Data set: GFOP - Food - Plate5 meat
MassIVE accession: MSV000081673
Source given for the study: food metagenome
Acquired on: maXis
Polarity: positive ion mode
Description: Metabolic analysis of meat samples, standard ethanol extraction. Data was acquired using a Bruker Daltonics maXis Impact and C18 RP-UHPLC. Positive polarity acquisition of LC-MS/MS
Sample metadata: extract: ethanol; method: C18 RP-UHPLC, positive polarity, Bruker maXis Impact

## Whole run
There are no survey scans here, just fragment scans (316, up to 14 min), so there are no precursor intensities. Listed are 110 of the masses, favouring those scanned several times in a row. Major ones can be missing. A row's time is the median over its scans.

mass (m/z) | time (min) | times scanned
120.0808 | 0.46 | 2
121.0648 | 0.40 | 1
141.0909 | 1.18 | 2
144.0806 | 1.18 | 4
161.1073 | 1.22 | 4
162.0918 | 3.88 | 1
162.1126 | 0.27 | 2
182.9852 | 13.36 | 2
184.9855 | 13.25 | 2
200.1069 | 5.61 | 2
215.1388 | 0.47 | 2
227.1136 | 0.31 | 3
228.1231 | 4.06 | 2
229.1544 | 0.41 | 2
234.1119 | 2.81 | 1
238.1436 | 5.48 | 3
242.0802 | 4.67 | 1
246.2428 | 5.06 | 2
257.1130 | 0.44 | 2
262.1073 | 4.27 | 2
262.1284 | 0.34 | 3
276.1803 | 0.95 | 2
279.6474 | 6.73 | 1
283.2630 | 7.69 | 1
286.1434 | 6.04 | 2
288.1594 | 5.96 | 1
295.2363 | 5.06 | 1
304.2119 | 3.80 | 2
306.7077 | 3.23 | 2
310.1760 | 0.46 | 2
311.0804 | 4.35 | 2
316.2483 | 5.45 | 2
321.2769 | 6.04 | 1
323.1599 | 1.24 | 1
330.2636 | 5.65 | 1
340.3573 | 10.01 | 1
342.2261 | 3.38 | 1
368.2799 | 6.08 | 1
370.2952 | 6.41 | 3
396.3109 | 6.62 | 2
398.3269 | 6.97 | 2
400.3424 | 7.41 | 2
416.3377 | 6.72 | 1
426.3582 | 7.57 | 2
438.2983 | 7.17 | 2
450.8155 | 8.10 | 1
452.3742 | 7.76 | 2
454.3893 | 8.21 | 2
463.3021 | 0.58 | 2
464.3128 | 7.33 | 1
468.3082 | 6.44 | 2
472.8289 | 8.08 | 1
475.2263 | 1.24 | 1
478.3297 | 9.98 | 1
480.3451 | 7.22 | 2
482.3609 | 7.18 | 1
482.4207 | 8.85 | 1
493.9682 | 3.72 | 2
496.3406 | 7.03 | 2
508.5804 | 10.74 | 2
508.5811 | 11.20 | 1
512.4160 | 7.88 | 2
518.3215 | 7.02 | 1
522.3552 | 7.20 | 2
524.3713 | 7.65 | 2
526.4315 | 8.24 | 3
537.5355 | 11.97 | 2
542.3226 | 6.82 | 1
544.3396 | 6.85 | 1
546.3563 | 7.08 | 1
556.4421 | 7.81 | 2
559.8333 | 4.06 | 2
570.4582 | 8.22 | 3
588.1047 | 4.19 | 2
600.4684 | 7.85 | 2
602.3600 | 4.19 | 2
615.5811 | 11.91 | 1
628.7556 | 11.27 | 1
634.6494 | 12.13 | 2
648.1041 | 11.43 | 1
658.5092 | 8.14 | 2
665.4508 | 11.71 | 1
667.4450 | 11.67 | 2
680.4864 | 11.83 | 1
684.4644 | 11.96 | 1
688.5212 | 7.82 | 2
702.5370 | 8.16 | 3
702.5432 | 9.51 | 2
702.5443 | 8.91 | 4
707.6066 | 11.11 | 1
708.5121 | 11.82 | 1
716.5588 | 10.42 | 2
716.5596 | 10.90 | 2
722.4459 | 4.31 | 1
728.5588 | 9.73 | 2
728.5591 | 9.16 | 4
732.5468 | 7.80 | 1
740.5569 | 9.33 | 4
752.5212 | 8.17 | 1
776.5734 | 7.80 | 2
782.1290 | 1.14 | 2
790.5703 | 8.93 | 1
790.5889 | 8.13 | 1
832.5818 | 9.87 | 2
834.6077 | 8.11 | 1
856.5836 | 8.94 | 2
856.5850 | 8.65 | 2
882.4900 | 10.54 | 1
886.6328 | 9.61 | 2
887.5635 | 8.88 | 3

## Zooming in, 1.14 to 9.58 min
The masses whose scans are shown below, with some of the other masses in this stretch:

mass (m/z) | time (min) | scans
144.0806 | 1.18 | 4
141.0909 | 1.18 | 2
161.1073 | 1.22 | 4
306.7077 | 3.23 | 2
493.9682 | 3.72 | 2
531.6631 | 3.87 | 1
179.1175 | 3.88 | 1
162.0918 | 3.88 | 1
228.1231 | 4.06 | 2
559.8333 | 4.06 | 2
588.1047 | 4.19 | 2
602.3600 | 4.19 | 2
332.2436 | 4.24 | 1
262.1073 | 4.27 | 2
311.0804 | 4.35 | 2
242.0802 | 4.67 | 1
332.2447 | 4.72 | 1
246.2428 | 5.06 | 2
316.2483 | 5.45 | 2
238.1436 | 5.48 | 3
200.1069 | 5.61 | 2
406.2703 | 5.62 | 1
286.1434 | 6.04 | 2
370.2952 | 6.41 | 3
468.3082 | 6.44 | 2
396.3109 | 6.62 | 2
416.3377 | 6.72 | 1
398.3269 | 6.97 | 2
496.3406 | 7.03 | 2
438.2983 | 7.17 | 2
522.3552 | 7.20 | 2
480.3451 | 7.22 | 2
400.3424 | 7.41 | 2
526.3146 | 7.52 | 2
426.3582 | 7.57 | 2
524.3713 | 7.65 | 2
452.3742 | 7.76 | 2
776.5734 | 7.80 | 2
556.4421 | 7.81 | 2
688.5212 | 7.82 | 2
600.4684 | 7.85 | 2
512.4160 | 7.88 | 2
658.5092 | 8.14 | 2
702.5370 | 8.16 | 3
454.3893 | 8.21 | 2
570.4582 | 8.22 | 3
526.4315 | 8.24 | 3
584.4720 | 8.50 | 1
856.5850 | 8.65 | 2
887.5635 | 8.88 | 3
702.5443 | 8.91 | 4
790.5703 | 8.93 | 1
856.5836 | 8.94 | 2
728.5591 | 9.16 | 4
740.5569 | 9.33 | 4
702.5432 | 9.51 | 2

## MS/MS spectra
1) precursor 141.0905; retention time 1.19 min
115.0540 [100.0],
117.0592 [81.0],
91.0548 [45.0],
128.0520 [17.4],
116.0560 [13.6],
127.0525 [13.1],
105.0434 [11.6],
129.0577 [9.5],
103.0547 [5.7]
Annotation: Not annotated.

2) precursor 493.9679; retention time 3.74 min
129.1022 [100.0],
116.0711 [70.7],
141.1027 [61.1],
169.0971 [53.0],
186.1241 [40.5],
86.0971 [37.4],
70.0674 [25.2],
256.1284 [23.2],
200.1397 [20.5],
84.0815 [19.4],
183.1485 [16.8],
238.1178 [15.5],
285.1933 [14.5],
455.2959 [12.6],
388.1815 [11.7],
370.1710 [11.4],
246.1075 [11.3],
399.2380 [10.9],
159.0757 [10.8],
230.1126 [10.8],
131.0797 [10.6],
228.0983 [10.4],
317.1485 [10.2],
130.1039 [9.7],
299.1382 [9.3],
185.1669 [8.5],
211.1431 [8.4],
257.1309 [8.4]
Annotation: By mass alone: 141.1027 C7H13N2O+, 116.0711 C5H10NO2+, 86.0971 C5H12N+, 84.0815 C5H10N+.

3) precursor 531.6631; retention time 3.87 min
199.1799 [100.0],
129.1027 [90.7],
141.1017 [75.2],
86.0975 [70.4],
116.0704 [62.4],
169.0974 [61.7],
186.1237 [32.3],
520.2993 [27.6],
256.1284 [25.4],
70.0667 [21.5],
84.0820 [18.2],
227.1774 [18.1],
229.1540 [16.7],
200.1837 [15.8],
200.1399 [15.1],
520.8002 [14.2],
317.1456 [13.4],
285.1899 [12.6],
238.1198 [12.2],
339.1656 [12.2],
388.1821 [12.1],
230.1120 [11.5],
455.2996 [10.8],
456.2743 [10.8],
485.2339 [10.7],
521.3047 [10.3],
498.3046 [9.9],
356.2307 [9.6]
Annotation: By mass alone: 129.1027 C6H13N2O+, 116.0704 C5H10NO2+.

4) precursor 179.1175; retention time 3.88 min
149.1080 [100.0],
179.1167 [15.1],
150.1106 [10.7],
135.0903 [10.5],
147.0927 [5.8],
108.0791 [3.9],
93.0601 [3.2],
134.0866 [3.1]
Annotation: Ion formula probably C10H15N2O+.
Fragment ions:
179.1167 C10H15N2O+ (precursor)
149.1080 C9H13N2+ (loss of CH2O)
147.0927 C9H11N2+ (loss of CH4O)

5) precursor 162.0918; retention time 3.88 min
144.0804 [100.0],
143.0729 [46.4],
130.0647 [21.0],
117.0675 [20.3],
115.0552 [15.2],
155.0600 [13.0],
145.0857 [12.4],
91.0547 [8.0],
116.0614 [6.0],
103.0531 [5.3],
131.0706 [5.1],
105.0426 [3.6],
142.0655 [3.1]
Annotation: Likely Indole-3-ethanol, OCCc1c[nH]c2ccccc12 (C10H11NO, [M+H]+). Class: Indoles and derivatives.
Fragment ions:
144.0804 C10H10N+ (loss of H2O)
143.0729 C10H9N+•
130.0647 C9H8N+ indolylmethyl (quinolinium)
115.0552 C9H7+ (loss of CH5NO)
91.0547 C7H7+ (loss of C3H5NO)
Ranked candidates for C10H11NO [M+H]+:
Indole-3-ethanol, OCCc1c[nH]c2ccccc12, p=0.77
not listed, p=0.23

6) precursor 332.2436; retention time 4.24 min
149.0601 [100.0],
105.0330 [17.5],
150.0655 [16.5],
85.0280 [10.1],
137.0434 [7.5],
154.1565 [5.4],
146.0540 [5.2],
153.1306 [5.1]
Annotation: Ion formula probably C17H34NO5+. The call may need more than this one scan.
Fragment ions:
149.0601 C9H9O2+
105.0330 C7H5O+
85.0280 C4H5O2+

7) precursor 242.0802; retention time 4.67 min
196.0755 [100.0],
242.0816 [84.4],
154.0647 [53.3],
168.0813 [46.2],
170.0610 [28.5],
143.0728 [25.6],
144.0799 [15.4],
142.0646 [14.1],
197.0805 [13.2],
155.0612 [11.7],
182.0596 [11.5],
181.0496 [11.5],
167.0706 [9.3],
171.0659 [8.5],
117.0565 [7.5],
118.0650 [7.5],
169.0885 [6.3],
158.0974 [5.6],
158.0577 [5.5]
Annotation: C14H12NO3+; most likely C14H11NO3 as [M+H]+. No structure assigned.
Fragment ions:
242.0816 C14H12NO3+ (precursor)
196.0755 C13H10NO+ (loss of CH2O2)
182.0596 C12H8NO+ (loss of C2H4O2)
170.0610 C11H8NO+ (loss of C3H4O2)
168.0813 C12H10N+ (loss of C2H2O3)
158.0974 C11H12N+ (loss of C3O3)
154.0647 C11H8N+ (loss of C3H4O3)
143.0728 C10H9N+•
142.0646 C10H8N+
118.0650 C8H8N+

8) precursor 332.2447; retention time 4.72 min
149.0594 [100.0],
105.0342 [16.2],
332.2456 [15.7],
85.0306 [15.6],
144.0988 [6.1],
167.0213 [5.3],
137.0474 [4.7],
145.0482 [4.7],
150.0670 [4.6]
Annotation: Ion formula probably C17H34NO5+. A better scan would help confirm this.
Fragment ions:
332.2456 C17H34NO5+ (precursor)
149.0594 C9H9O2+
105.0342 C7H5O+

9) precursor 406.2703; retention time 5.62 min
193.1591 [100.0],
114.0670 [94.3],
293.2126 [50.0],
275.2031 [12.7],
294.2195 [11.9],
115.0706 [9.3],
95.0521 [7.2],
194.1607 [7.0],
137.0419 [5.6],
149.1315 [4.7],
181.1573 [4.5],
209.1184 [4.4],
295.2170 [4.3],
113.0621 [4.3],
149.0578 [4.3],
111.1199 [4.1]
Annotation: Ion formula probably C22H36N3O4+. Another ion of the same compound would help confirm this.
Fragment ions:
293.2126 C18H29O3+
209.1184 C12H17O3+
193.1591 C13H21O+
114.0670 C4H8N3O+

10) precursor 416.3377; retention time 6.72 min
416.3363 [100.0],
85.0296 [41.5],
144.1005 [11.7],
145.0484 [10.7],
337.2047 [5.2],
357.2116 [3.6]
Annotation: Composition C23H46NO5+; not identified further. A better scan would help confirm this.

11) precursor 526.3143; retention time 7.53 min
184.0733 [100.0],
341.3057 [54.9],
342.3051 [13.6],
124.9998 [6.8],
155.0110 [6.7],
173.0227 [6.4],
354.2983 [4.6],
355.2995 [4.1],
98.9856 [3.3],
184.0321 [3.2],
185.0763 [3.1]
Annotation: A weak lead: LPS 18:0, C24H48NO9P, [M+H]+.
Fragment ions:
341.3057 C21H41O3+
184.0733 C5H15NO4P+
155.0110 C3H8O5P+
124.9998 C2H6O4P+

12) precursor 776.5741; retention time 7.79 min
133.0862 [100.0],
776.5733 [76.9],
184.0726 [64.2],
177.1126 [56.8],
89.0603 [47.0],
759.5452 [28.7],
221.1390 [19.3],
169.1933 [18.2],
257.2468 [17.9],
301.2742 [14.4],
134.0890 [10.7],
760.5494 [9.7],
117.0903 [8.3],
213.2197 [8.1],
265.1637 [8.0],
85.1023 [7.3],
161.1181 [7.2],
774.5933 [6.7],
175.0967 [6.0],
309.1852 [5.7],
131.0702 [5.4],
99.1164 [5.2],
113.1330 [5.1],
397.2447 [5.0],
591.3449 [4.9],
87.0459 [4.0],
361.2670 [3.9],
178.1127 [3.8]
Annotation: By mass alone: 161.1181 C8H17O3+, 133.0862 C6H13O3+, 113.1330 C8H17+, 99.1164 C7H15+, 89.0603 C4H9O2+.

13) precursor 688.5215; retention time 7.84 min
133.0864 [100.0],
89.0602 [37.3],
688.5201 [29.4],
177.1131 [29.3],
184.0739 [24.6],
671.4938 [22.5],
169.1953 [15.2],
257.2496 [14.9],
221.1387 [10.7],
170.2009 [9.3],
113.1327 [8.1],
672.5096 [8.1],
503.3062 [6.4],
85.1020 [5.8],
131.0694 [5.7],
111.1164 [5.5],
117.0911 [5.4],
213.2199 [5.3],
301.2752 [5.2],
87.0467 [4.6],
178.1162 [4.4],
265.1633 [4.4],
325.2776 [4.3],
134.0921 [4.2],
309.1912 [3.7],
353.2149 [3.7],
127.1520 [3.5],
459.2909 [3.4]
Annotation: [M+NH4]+ of C34H70O12; a weak lead is CCCCCCCCCCCCOCCOCCOCCOCCOCCOCCOCCOCCOCCOCCOCCO or something close to it. Class: Organooxygen compounds.
Fragment ions:
688.5201 C34H74NO12+ (precursor)
671.4938 C34H71O12+ (loss of NH3)
503.3062 C22H47O12+
301.2752 C18H37O3+
221.1387 C10H21O5+
177.1131 C8H17O4+
169.1953 C12H25+
133.0864 C6H13O3+
117.0911 C6H13O2+
113.1327 C8H17+
111.1164 C8H15+
89.0602 C4H9O2+
85.1020 C6H13+
Ranked candidates for C34H70O12 [M+NH4]+:
CCCCCCCCCCCCOCCOCCOCCOCCOCCOCCOCCOCCOCCOCCOCCO, p=0.41
not listed, p=0.59

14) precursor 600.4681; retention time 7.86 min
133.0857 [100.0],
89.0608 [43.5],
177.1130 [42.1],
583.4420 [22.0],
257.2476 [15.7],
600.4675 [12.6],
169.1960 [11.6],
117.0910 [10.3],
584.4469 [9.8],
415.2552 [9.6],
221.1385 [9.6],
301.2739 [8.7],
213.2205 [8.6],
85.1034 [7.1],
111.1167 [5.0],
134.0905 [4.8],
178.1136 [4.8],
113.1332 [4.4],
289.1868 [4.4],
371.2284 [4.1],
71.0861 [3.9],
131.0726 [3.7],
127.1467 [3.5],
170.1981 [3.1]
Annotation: [M+NH4]+ of C30H62O10; a weak lead is Polidocanol, CCCCCCCCCCCCOCCOCCOCCOCCOCCOCCOCCOCCOCCO or something close to it. Class: Organooxygen compounds.
Fragment ions:
600.4675 C30H66NO10+ (precursor)
583.4420 C30H63O10+ (loss of NH3)
415.2552 C18H39O10+
371.2284 C16H35O9+
301.2739 C18H37O3+
257.2476 C16H33O2+
221.1385 C10H21O5+
213.2205 C14H29O+
177.1130 C8H17O4+
169.1960 C12H25+
133.0857 C6H13O3+
117.0910 C6H13O2+
113.1332 C8H17+
111.1167 C8H15+
89.0608 C4H9O2+

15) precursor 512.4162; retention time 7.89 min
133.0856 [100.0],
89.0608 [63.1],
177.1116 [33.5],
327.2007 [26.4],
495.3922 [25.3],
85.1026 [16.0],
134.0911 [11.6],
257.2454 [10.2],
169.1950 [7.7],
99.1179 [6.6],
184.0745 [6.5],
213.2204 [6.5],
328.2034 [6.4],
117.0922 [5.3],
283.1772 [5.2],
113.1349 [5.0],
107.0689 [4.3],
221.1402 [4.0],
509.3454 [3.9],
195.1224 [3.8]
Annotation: [M+NH4]+ of C26H54O8; a weak lead is Dodecylheptaglycol, CCCCCCCCCCCCOCCOCCOCCOCCOCCOCCOCCO or something close to it. Class: Organooxygen compounds. A better scan would help confirm this.
Fragment ions:
495.3922 C26H55O8+ (loss of NH3)
327.2007 C14H31O8+
213.2204 C14H29O+
177.1116 C8H17O4+
169.1950 C12H25+
133.0856 C6H13O3+
99.1179 C7H15+
89.0608 C4H9O2+

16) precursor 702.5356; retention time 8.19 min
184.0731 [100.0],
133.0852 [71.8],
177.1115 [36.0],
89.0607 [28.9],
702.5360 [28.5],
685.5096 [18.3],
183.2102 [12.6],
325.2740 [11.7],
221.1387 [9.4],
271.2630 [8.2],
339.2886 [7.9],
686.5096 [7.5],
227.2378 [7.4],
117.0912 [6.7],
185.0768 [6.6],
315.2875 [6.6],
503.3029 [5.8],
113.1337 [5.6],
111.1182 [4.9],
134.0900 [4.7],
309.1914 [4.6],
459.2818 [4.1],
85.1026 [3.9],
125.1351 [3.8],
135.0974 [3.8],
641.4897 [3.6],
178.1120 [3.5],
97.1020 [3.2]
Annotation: Mass differences fit NH3 to 685.5096. By mass alone: 117.0912 C6H13O2+, 89.0607 C4H9O2+.

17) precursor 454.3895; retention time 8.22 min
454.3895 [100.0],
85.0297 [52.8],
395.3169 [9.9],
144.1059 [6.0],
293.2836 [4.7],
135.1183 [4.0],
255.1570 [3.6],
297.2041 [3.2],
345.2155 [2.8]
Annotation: Composition C27H52NO4+; not identified further. A better scan would help confirm this.

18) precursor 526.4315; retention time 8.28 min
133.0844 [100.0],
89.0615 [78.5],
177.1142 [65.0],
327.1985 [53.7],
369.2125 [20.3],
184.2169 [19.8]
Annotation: Ion formula probably C27H60NO8+. A better scan would help confirm this.

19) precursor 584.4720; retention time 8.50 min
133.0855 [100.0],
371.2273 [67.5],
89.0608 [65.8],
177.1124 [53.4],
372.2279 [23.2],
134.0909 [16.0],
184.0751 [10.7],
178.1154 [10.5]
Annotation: [M+NH4]+ of C30H62O9; a weak lead is CCCCCCCCCCCCCCOCCOCCOCCOCCOCCOCCOCCOCCO or something close to it. Class: Organooxygen compounds.
Fragment ions:
371.2273 C16H35O9+
177.1124 C8H17O4+
133.0855 C6H13O3+
89.0608 C4H9O2+

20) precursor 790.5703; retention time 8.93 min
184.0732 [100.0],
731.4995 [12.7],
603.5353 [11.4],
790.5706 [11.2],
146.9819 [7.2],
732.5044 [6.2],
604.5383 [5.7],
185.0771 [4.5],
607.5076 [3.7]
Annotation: Ion formula probably C44H82NNaO7P+. Class: Glycerophospholipids.
Fragment ions:
790.5706 C44H82NNaO7P+ (precursor)
731.4995 C41H73NaO7P+ (loss of C3H9N)
146.9819 C2H5NaO4P+

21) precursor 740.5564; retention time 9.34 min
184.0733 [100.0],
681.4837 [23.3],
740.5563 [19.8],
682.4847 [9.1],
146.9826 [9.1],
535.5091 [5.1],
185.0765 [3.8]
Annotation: Ion formula probably C40H80NNaO7P+. Class: Glycerophospholipids.
Fragment ions:
740.5563 C40H80NNaO7P+ (precursor)
681.4837 C37H71NaO7P+ (loss of C3H9N)
146.9826 C2H5NaO4P+

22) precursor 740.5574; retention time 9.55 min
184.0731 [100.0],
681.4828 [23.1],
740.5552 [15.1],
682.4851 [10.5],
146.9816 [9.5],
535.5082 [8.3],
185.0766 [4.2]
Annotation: Ion formula probably C40H80NNaO7P+. Class: Glycerophospholipids.
Fragment ions:
740.5552 C40H80NNaO7P+ (precursor)
681.4828 C37H71NaO7P+ (loss of C3H9N)
146.9816 C2H5NaO4P+

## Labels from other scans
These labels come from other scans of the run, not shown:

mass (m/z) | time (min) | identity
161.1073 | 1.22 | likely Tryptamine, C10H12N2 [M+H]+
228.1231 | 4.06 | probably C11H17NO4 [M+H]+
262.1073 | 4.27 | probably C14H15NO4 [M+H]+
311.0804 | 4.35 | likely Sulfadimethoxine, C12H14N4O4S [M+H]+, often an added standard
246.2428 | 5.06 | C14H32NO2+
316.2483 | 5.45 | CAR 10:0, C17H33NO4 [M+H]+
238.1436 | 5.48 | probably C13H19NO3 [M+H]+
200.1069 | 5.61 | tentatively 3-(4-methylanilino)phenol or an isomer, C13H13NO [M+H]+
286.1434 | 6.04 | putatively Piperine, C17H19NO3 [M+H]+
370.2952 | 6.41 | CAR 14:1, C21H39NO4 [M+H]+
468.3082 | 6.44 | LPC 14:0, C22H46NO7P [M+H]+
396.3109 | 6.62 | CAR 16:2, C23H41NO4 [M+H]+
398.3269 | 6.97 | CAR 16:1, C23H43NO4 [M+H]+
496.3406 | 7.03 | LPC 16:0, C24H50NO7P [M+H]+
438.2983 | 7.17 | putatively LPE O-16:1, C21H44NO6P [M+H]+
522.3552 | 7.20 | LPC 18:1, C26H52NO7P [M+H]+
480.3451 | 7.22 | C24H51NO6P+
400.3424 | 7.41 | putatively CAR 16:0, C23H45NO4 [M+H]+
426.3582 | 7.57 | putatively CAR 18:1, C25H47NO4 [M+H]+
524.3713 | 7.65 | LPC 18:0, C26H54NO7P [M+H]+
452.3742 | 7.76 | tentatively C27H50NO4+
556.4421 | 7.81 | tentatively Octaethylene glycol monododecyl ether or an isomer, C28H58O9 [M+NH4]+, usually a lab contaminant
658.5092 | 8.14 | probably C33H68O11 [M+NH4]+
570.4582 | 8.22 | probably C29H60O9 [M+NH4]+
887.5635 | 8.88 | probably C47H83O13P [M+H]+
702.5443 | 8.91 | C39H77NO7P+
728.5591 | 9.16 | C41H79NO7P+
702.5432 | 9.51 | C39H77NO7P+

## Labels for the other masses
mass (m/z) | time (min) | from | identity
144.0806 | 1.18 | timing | probably [M+H-NH3]+ of the molecule that gives 161.1073 (likely Tryptamine)
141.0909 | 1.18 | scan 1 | unassigned
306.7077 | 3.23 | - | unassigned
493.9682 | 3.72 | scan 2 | unassigned
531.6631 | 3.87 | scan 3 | unassigned
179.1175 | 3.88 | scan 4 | tentatively C10H15N2O+
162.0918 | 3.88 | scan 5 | likely Indole-3-ethanol, C10H11NO [M+H]+
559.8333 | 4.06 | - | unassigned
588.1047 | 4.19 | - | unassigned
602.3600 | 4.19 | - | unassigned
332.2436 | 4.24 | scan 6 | tentatively C17H34NO5+
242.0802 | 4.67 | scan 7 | probably C14H11NO3 [M+H]+
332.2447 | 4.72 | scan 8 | tentatively C17H34NO5+
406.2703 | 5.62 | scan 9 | tentatively C22H36N3O4+
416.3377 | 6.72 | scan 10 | probably C23H46NO5+
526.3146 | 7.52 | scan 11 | tentatively LPS 18:0, C24H48NO9P [M+H]+
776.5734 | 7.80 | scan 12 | unassigned
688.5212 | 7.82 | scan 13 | tentatively CCCCCCCCCCCCOCCOCCOCCOCCOCCOCCOCCOCCOCCOCCOCCO or an isomer, C34H70O12 [M+NH4]+, usually a lab contaminant
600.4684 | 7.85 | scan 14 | tentatively Polidocanol or an isomer, C30H62O10 [M+NH4]+, usually a lab contaminant
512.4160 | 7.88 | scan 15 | tentatively Dodecylheptaglycol or an isomer, C26H54O8 [M+NH4]+, usually a lab contaminant
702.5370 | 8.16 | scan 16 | unassigned
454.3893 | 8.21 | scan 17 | probably C27H52NO4+
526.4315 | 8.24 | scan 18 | tentatively C27H60NO8+
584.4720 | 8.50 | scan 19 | tentatively CCCCCCCCCCCCCCOCCOCCOCCOCCOCCOCCOCCOCCO or an isomer, C30H62O9 [M+NH4]+, usually a lab contaminant
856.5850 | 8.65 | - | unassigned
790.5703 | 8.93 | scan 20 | tentatively C44H82NNaO7P+
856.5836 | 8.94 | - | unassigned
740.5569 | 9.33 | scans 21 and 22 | tentatively C40H80NNaO7P+

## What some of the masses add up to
- At 1.22 min, 2 masses probably come from one molecule, likely Tryptamine (C10H12N2): 161.1073 [M+H]+ and 144.0806 [M+H-NH3]+.